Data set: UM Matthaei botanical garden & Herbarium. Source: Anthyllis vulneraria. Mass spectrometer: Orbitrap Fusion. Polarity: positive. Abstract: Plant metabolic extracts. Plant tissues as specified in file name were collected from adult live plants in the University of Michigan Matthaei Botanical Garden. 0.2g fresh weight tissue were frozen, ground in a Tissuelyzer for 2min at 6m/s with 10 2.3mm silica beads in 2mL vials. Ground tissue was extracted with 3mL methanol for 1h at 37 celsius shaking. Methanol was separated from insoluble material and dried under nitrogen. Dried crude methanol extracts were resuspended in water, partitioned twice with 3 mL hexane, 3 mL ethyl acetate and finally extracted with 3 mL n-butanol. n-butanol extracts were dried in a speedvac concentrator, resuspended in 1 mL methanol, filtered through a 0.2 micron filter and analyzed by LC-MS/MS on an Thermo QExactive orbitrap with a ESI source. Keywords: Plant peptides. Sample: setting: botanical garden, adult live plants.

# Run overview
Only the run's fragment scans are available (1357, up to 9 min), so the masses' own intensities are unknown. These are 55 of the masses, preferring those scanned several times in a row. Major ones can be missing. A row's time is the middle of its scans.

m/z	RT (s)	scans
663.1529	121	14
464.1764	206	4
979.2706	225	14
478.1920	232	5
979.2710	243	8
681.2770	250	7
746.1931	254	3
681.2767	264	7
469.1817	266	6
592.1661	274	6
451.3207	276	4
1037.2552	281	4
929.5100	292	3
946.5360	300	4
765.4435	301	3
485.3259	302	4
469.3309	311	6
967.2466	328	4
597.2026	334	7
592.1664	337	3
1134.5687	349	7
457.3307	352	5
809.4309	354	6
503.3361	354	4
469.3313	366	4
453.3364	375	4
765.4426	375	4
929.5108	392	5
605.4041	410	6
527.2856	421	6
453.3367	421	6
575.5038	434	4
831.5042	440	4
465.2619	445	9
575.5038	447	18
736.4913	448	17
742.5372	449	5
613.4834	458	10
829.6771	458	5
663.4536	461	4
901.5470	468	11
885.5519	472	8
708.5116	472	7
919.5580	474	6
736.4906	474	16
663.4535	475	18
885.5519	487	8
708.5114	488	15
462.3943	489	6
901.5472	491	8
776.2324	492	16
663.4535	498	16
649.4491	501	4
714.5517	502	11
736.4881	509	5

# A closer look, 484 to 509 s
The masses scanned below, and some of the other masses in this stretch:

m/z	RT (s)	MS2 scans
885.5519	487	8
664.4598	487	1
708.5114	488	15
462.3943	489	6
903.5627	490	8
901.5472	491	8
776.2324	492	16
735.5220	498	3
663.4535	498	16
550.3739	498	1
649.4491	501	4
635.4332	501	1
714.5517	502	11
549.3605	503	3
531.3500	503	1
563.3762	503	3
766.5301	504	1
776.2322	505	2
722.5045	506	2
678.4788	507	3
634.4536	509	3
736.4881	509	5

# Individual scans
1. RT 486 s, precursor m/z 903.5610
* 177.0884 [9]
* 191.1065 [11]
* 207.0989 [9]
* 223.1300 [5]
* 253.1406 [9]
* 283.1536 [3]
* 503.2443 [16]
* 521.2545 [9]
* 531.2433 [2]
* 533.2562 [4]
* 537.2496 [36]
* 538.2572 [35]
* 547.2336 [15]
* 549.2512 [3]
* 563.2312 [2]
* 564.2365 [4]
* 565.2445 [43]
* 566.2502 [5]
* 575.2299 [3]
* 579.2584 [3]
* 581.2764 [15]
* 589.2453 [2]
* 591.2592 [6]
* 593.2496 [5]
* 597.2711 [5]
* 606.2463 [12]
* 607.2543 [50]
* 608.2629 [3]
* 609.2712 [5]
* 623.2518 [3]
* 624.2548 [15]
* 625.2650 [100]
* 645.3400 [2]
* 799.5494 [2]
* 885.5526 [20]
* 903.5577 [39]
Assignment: [M+H]+ of C55H74N4O7; a weak lead is C=Cc1c(C)c2cc3nc(c4c5nc(cc6[nH]c(cc1[nH]2)c(C)c6CC)C(C)=C5C(=O)OC4(O)C(=O)OC)C(CCC(=O)OCC=C(C)CCCC(C)CCCC(C)CCCC(C)C)C3C or something close to it. Confidence 0.61. Likely class: Tetrapyrroles and derivatives.
Peaks: 191.1065 = C12H15O2+; 207.0989 = C7H15N2O5+; 223.1300 = C8H19N2O5+; 253.1406 = C9H21N2O6+; 537.2496 = C32H33N4O4+; 547.2336 = C33H31N4O4+; 564.2365 = C35H34NO6+; 565.2445 = C33H33N4O5+; 581.2764 = C34H37N4O5+; 591.2592 = C35H35N4O5+; 597.2711 = C34H37N4O6+; 606.2463 = C35H34N4O6+•; 607.2543 = C35H35N4O6+; 609.2712 = C35H37N4O6+; 625.2650 = C35H37N4O7+; 885.5526 = C55H73N4O6+; 903.5577 = C55H75N4O7+ precursor

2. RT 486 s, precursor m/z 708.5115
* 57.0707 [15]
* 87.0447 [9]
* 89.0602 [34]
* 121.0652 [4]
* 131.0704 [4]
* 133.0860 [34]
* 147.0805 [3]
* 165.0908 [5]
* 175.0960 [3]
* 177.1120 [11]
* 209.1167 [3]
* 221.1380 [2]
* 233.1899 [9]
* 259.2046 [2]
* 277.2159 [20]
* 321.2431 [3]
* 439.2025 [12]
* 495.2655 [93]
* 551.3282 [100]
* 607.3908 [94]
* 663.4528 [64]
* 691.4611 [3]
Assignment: Precursor loses C2H7N to 663.4528. Small ions: 89.0602 C4H9O2+, 87.0447 C4H7O2+, 57.0707 C4H9+. Commonly read as 89.0602 (polyethylene glycol unit), though other structures fit.

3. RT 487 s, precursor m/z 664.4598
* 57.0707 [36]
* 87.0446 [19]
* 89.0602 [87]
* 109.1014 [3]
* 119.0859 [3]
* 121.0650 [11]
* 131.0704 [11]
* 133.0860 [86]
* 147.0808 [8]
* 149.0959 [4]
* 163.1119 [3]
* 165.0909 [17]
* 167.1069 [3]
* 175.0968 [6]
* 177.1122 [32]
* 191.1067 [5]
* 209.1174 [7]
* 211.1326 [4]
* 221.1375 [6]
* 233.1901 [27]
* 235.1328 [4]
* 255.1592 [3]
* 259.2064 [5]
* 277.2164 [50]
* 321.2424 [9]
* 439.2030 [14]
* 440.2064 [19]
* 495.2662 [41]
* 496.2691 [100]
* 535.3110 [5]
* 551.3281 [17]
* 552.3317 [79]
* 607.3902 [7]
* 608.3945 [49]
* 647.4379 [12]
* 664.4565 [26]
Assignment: Best ion formula, uncertain: C34H66NO11+. Confidence 0.79.
Peaks: 57.0707 = C4H9+; 87.0446 = C4H7O2+; 89.0602 = C4H9O2+; 121.0650 = C8H9O+; 131.0704 = C6H11O3+; 133.0860 = C6H13O3+; 147.0808 = C10H11O+; 149.0959 = C10H13O+; 165.0909 = C10H13O2+; 175.0968 = C8H15O4+; 177.1122 = C8H17O4+; 191.1067 = C12H15O2+; 209.1174 = C12H17O3+; 211.1326 = C12H19O3+; 233.1901 = C16H25O+; 259.2064 = C18H27O+; 277.2164 = C18H29O2+; 321.2424 = C20H33O3+; 535.3110 = C26H47O11+; 647.4379 = C34H63O11+

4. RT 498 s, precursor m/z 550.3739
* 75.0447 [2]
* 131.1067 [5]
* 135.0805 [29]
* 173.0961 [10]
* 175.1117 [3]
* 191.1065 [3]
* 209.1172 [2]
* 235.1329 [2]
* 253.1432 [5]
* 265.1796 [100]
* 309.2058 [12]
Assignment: Tentatively CCCCOCCOCC(O)COc1ccc(C(C)(C)c2ccc(OCC(O)COCCCC)cc2)cc1 (C31H48O7, [M+NH4]+). Confidence 0.65. Likely class: Benzene and substituted derivatives.
Possible structures for C31H48O7 [M+NH4]+ (probability): CCCCOCCOCC(O)COc1ccc(C(C)(C)c2ccc(OCC(O)COCCCC)cc2)cc1 (0.65); CC(C)COCCOCC(O)COc1ccc(C(C)(C)c2ccc(OCC(O)COCC(C)C)cc2)cc1 (in silico) (0.03); not listed (0.32)
Peaks: 131.1067 = C7H15O2+; 135.0805 = C9H11O+; 173.0961 = C12H13O+; 253.1432 = C14H21O4+; 265.1796 = C16H25O3+; 309.2058 = C18H29O4+

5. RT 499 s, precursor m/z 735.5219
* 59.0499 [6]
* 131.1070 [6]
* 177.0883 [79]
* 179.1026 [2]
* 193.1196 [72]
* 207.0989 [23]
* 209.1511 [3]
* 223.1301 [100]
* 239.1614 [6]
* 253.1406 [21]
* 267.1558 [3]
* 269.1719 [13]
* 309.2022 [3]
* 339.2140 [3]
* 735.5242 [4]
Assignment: Best ion formula, uncertain: C37H76NaO12+. This ion alone may not settle the call. Confidence 0.53.
Peaks: 59.0499 = C3H7O+; 131.1070 = C7H15O2+; 239.1614 = C12H24NaO3+; 269.1719 = C13H26NaO4+; 735.5242 = C37H76NaO12+ precursor

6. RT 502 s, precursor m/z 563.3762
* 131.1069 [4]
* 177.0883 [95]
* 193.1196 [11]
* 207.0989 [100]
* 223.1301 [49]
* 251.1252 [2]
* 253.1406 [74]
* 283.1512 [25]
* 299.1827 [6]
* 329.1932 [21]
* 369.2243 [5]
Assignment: Candidate ion formulas, none certain: C27H56NaO10+ 0.29.

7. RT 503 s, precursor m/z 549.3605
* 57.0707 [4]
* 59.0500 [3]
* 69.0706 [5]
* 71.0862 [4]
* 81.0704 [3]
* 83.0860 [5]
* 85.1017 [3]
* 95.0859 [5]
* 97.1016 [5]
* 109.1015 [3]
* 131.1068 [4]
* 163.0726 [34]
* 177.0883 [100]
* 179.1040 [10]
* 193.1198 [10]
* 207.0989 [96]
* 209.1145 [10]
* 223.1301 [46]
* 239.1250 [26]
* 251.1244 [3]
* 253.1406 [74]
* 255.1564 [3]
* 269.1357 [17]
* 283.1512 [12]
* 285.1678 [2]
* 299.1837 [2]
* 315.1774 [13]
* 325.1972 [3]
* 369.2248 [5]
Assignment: Small ions: 97.1016 C7H13+, 83.0860 C6H11+.

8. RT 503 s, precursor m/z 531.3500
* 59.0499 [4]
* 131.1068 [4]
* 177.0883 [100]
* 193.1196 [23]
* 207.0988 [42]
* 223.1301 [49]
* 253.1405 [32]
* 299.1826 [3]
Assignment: Candidate ion formulas, none certain: C26H52NaO9+ 0.26.

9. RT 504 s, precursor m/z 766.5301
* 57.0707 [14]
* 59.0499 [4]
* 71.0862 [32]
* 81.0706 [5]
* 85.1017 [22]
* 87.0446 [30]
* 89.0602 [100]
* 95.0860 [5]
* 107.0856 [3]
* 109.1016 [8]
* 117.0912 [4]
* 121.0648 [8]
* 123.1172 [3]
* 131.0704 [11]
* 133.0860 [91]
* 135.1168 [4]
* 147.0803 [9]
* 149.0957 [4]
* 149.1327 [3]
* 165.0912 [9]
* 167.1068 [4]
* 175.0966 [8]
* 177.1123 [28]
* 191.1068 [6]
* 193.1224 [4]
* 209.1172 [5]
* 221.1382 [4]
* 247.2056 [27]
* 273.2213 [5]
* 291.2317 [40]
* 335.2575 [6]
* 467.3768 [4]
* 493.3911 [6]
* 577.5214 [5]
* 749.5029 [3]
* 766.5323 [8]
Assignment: [M+NH4]+ of C39H72O13; a weak lead is CCCCCCCCCc1ccc(OCCOCCOCCOCCOCCOCCOCCOCCOCCOCCOCCOCCO)cc1 or something close to it. Confidence 0.52.
Possible structures for C39H72O13 [M+NH4]+ (probability): CCCCCCCCCc1ccc(OCCOCCOCCOCCOCCOCCOCCOCCOCCOCCOCCOCCO)cc1 (0.33); CCCCCCC(C)(C)c1ccc(OCCOCCOCCOCCOCCOCCOCCOCCOCCOCCOCCOCCO)cc1 (0.04); not listed (0.63)
Peaks: 57.0707 = C4H9+; 71.0862 = C5H11+; 81.0706 = C6H9+; 85.1017 = C6H13+; 87.0446 = C4H7O2+; 89.0602 = C4H9O2+; 95.0860 = C7H11+; 109.1016 = C8H13+; 121.0648 = C8H9O+; 131.0704 = C6H11O3+; 133.0860 = C6H13O3+; 147.0803 = C10H11O+; 149.0957 = C10H13O+; 165.0912 = C10H13O2+; 175.0966 = C8H15O4+; 177.1123 = C8H17O4+; 191.1068 = C12H15O2+; 209.1172 = C12H17O3+; 221.1382 = C10H21O5+; 247.2056 = C17H27O+; 273.2213 = C19H29O+; 291.2317 = C19H31O2+; 335.2575 = C21H35O3+; 577.5214 = C37H69O4+; 766.5323 = C39H76NO13+ precursor

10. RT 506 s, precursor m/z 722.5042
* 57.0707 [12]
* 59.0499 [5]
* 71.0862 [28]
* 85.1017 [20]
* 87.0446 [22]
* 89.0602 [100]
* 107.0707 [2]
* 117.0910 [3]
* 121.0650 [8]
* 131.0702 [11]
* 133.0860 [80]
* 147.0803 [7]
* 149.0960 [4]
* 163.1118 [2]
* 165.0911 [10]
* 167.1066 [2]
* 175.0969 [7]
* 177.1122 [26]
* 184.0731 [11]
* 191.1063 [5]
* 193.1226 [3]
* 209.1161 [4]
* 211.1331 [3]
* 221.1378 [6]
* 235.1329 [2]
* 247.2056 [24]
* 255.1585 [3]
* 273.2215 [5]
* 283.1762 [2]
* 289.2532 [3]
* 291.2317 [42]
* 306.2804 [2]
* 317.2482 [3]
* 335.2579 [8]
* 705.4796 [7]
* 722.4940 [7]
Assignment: [M+NH4]+ of C37H68O12; a weak lead is CCCCCCCCCc1ccc(OCCOCCOCCOCCOCCOCCOCCOCCOCCOCCOCCO)cc1 or something close to it. Confidence 0.52. Likely class: Phenol ethers.
Possible structures for C37H68O12 [M+NH4]+ (probability): CCCCCCCCCc1ccc(OCCOCCOCCOCCOCCOCCOCCOCCOCCOCCOCCO)cc1 (0.37); CCCCCCC(C)(C)c1ccc(OCCOCCOCCOCCOCCOCCOCCOCCOCCOCCOCCO)cc1 (0.11); CCC(C)CCC(CC)c1ccc(OCCOCCOCCOCCOCCOCCOCCOCCOCCOCCOCCO)cc1 (0.06); not listed (0.46)
Peaks: 57.0707 = C4H9+; 59.0499 = C3H7O+; 71.0862 = C5H11+; 85.1017 = C6H13+; 87.0446 = C4H7O2+; 89.0602 = C4H9O2+; 121.0650 = C8H9O+; 131.0702 = C6H11O3+; 133.0860 = C6H13O3+; 147.0803 = C10H11O+; 149.0960 = C10H13O+; 165.0911 = C10H13O2+; 175.0969 = C8H15O4+; 177.1122 = C8H17O4+; 191.1063 = C12H15O2+; 221.1378 = C10H21O5+; 247.2056 = C17H27O+; 273.2215 = C19H29O+; 291.2317 = C19H31O2+; 335.2579 = C21H35O3+; 705.4796 = C37H69O12+

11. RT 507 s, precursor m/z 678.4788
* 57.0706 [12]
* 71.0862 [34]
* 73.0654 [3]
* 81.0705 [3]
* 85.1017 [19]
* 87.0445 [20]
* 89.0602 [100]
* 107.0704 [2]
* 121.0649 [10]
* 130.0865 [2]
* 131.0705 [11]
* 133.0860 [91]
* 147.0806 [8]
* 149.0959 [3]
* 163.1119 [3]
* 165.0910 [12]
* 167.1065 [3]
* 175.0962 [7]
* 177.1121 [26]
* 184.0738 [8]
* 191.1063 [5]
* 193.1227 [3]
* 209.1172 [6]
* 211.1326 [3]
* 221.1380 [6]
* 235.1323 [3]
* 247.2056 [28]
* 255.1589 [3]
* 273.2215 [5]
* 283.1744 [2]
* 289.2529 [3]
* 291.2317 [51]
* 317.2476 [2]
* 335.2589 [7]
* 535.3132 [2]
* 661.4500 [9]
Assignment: [M+NH4]+ of C35H64O11; a weak lead is CCCCCCCCCc1ccc(OCCOCCOCCOCCOCCOCCOCCOCCOCCOCCO)cc1 or something close to it. Confidence 0.52. Likely class: Phenol ethers.
Possible structures for C35H64O11 [M+NH4]+ (probability): CCCCCCCCCc1ccc(OCCOCCOCCOCCOCCOCCOCCOCCOCCOCCO)cc1 (0.18); CCCCCCC(C)(C)c1ccc(OCCOCCOCCOCCOCCOCCOCCOCCOCCOCCO)cc1 (0.14); CC(C)CC(C)CC(C)c1ccc(OCCOCCOCCOCCOCCOCCOCCOCCOCCOCCO)cc1 (0.06); not listed (0.62)
Peaks: 57.0706 = C4H9+; 71.0862 = C5H11+; 85.1017 = C6H13+; 87.0445 = C4H7O2+; 89.0602 = C4H9O2+; 121.0649 = C8H9O+; 131.0705 = C6H11O3+; 133.0860 = C6H13O3+; 147.0806 = C10H11O+; 165.0910 = C10H13O2+; 175.0962 = C8H15O4+; 177.1121 = C8H17O4+; 191.1063 = C12H15O2+; 209.1172 = C12H17O3+; 221.1380 = C10H21O5+; 247.2056 = C17H27O+; 273.2215 = C19H29O+; 291.2317 = C19H31O2+; 335.2589 = C21H35O3+

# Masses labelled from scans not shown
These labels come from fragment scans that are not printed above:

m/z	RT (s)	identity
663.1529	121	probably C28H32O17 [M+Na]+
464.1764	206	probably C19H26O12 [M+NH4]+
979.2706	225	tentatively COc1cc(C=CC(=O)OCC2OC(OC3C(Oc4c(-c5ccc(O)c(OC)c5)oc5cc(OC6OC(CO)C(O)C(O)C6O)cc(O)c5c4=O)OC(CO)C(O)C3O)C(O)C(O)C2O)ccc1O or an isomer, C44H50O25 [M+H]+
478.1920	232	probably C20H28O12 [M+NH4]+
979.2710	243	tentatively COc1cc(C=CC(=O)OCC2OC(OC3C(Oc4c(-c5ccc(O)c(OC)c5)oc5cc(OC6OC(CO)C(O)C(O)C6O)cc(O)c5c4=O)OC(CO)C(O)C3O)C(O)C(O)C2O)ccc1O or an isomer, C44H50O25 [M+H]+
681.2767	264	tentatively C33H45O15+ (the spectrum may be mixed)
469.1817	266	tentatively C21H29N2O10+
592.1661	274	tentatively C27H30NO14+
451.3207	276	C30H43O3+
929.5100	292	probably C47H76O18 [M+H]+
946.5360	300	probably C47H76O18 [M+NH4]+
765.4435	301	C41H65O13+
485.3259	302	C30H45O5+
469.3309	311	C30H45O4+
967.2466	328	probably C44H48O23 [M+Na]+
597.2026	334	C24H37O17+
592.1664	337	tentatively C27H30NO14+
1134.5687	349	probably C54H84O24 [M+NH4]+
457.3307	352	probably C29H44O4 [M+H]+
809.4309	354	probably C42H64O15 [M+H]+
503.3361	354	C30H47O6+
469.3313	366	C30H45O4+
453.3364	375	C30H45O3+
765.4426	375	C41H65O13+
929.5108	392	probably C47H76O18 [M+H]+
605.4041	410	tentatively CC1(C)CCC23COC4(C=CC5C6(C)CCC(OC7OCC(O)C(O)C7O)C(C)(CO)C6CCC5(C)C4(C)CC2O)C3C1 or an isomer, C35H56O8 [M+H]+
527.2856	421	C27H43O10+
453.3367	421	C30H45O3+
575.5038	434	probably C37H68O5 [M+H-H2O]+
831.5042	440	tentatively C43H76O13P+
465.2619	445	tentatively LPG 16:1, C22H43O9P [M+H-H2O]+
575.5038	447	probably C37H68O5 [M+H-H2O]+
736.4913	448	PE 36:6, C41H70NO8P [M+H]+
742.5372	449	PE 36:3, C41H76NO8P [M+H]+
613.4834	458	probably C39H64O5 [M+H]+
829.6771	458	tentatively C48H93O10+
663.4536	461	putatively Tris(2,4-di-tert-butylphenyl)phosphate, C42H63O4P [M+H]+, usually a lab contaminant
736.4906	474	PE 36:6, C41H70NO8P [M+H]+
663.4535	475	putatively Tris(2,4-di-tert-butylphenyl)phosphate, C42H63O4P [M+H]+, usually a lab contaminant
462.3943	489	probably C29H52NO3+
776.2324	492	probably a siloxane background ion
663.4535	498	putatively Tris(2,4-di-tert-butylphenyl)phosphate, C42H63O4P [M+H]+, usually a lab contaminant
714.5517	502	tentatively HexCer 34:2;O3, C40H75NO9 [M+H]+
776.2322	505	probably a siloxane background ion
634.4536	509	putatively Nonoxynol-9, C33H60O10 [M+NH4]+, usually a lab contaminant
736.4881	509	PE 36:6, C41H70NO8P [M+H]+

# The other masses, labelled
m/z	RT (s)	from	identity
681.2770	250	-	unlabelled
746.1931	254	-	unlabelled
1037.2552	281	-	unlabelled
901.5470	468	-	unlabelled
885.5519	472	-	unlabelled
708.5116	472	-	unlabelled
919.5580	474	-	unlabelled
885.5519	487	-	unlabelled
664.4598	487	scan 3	tentatively C34H66NO11+
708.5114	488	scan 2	unlabelled
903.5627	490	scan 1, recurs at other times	tentatively C=Cc1c(C)c2cc3nc(c4c5nc(cc6[nH]c(cc1[nH]2)c(C)c6CC)C(C)=C5C(=O)OC4(O)C(=O)OC)C(CCC(=O)OCC=C(C)CCCC(C)CCCC(C)CCCC(C)C)C3C or an isomer, C55H74N4O7 [M+H]+ (perhaps background, or a peak's tail)
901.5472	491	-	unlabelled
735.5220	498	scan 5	tentatively C37H76NaO12+
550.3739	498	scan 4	tentatively CCCCOCCOCC(O)COc1ccc(C(C)(C)c2ccc(OCC(O)COCCCC)cc2)cc1, C31H48O7 [M+NH4]+, usually a lab contaminant
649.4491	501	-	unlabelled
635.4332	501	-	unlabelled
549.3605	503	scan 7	unlabelled
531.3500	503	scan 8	unlabelled
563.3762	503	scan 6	unlabelled
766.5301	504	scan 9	tentatively CCCCCCCCCc1ccc(OCCOCCOCCOCCOCCOCCOCCOCCOCCOCCOCCOCCO)cc1 or an isomer, C39H72O13 [M+NH4]+, usually a lab contaminant
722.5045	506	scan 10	tentatively CCCCCCCCCc1ccc(OCCOCCOCCOCCOCCOCCOCCOCCOCCOCCOCCO)cc1 or an isomer, C37H68O12 [M+NH4]+, usually a lab contaminant
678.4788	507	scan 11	tentatively CCCCCCCCCc1ccc(OCCOCCOCCOCCOCCOCCOCCOCCOCCOCCO)cc1 or an isomer, C35H64O11 [M+NH4]+, usually a lab contaminant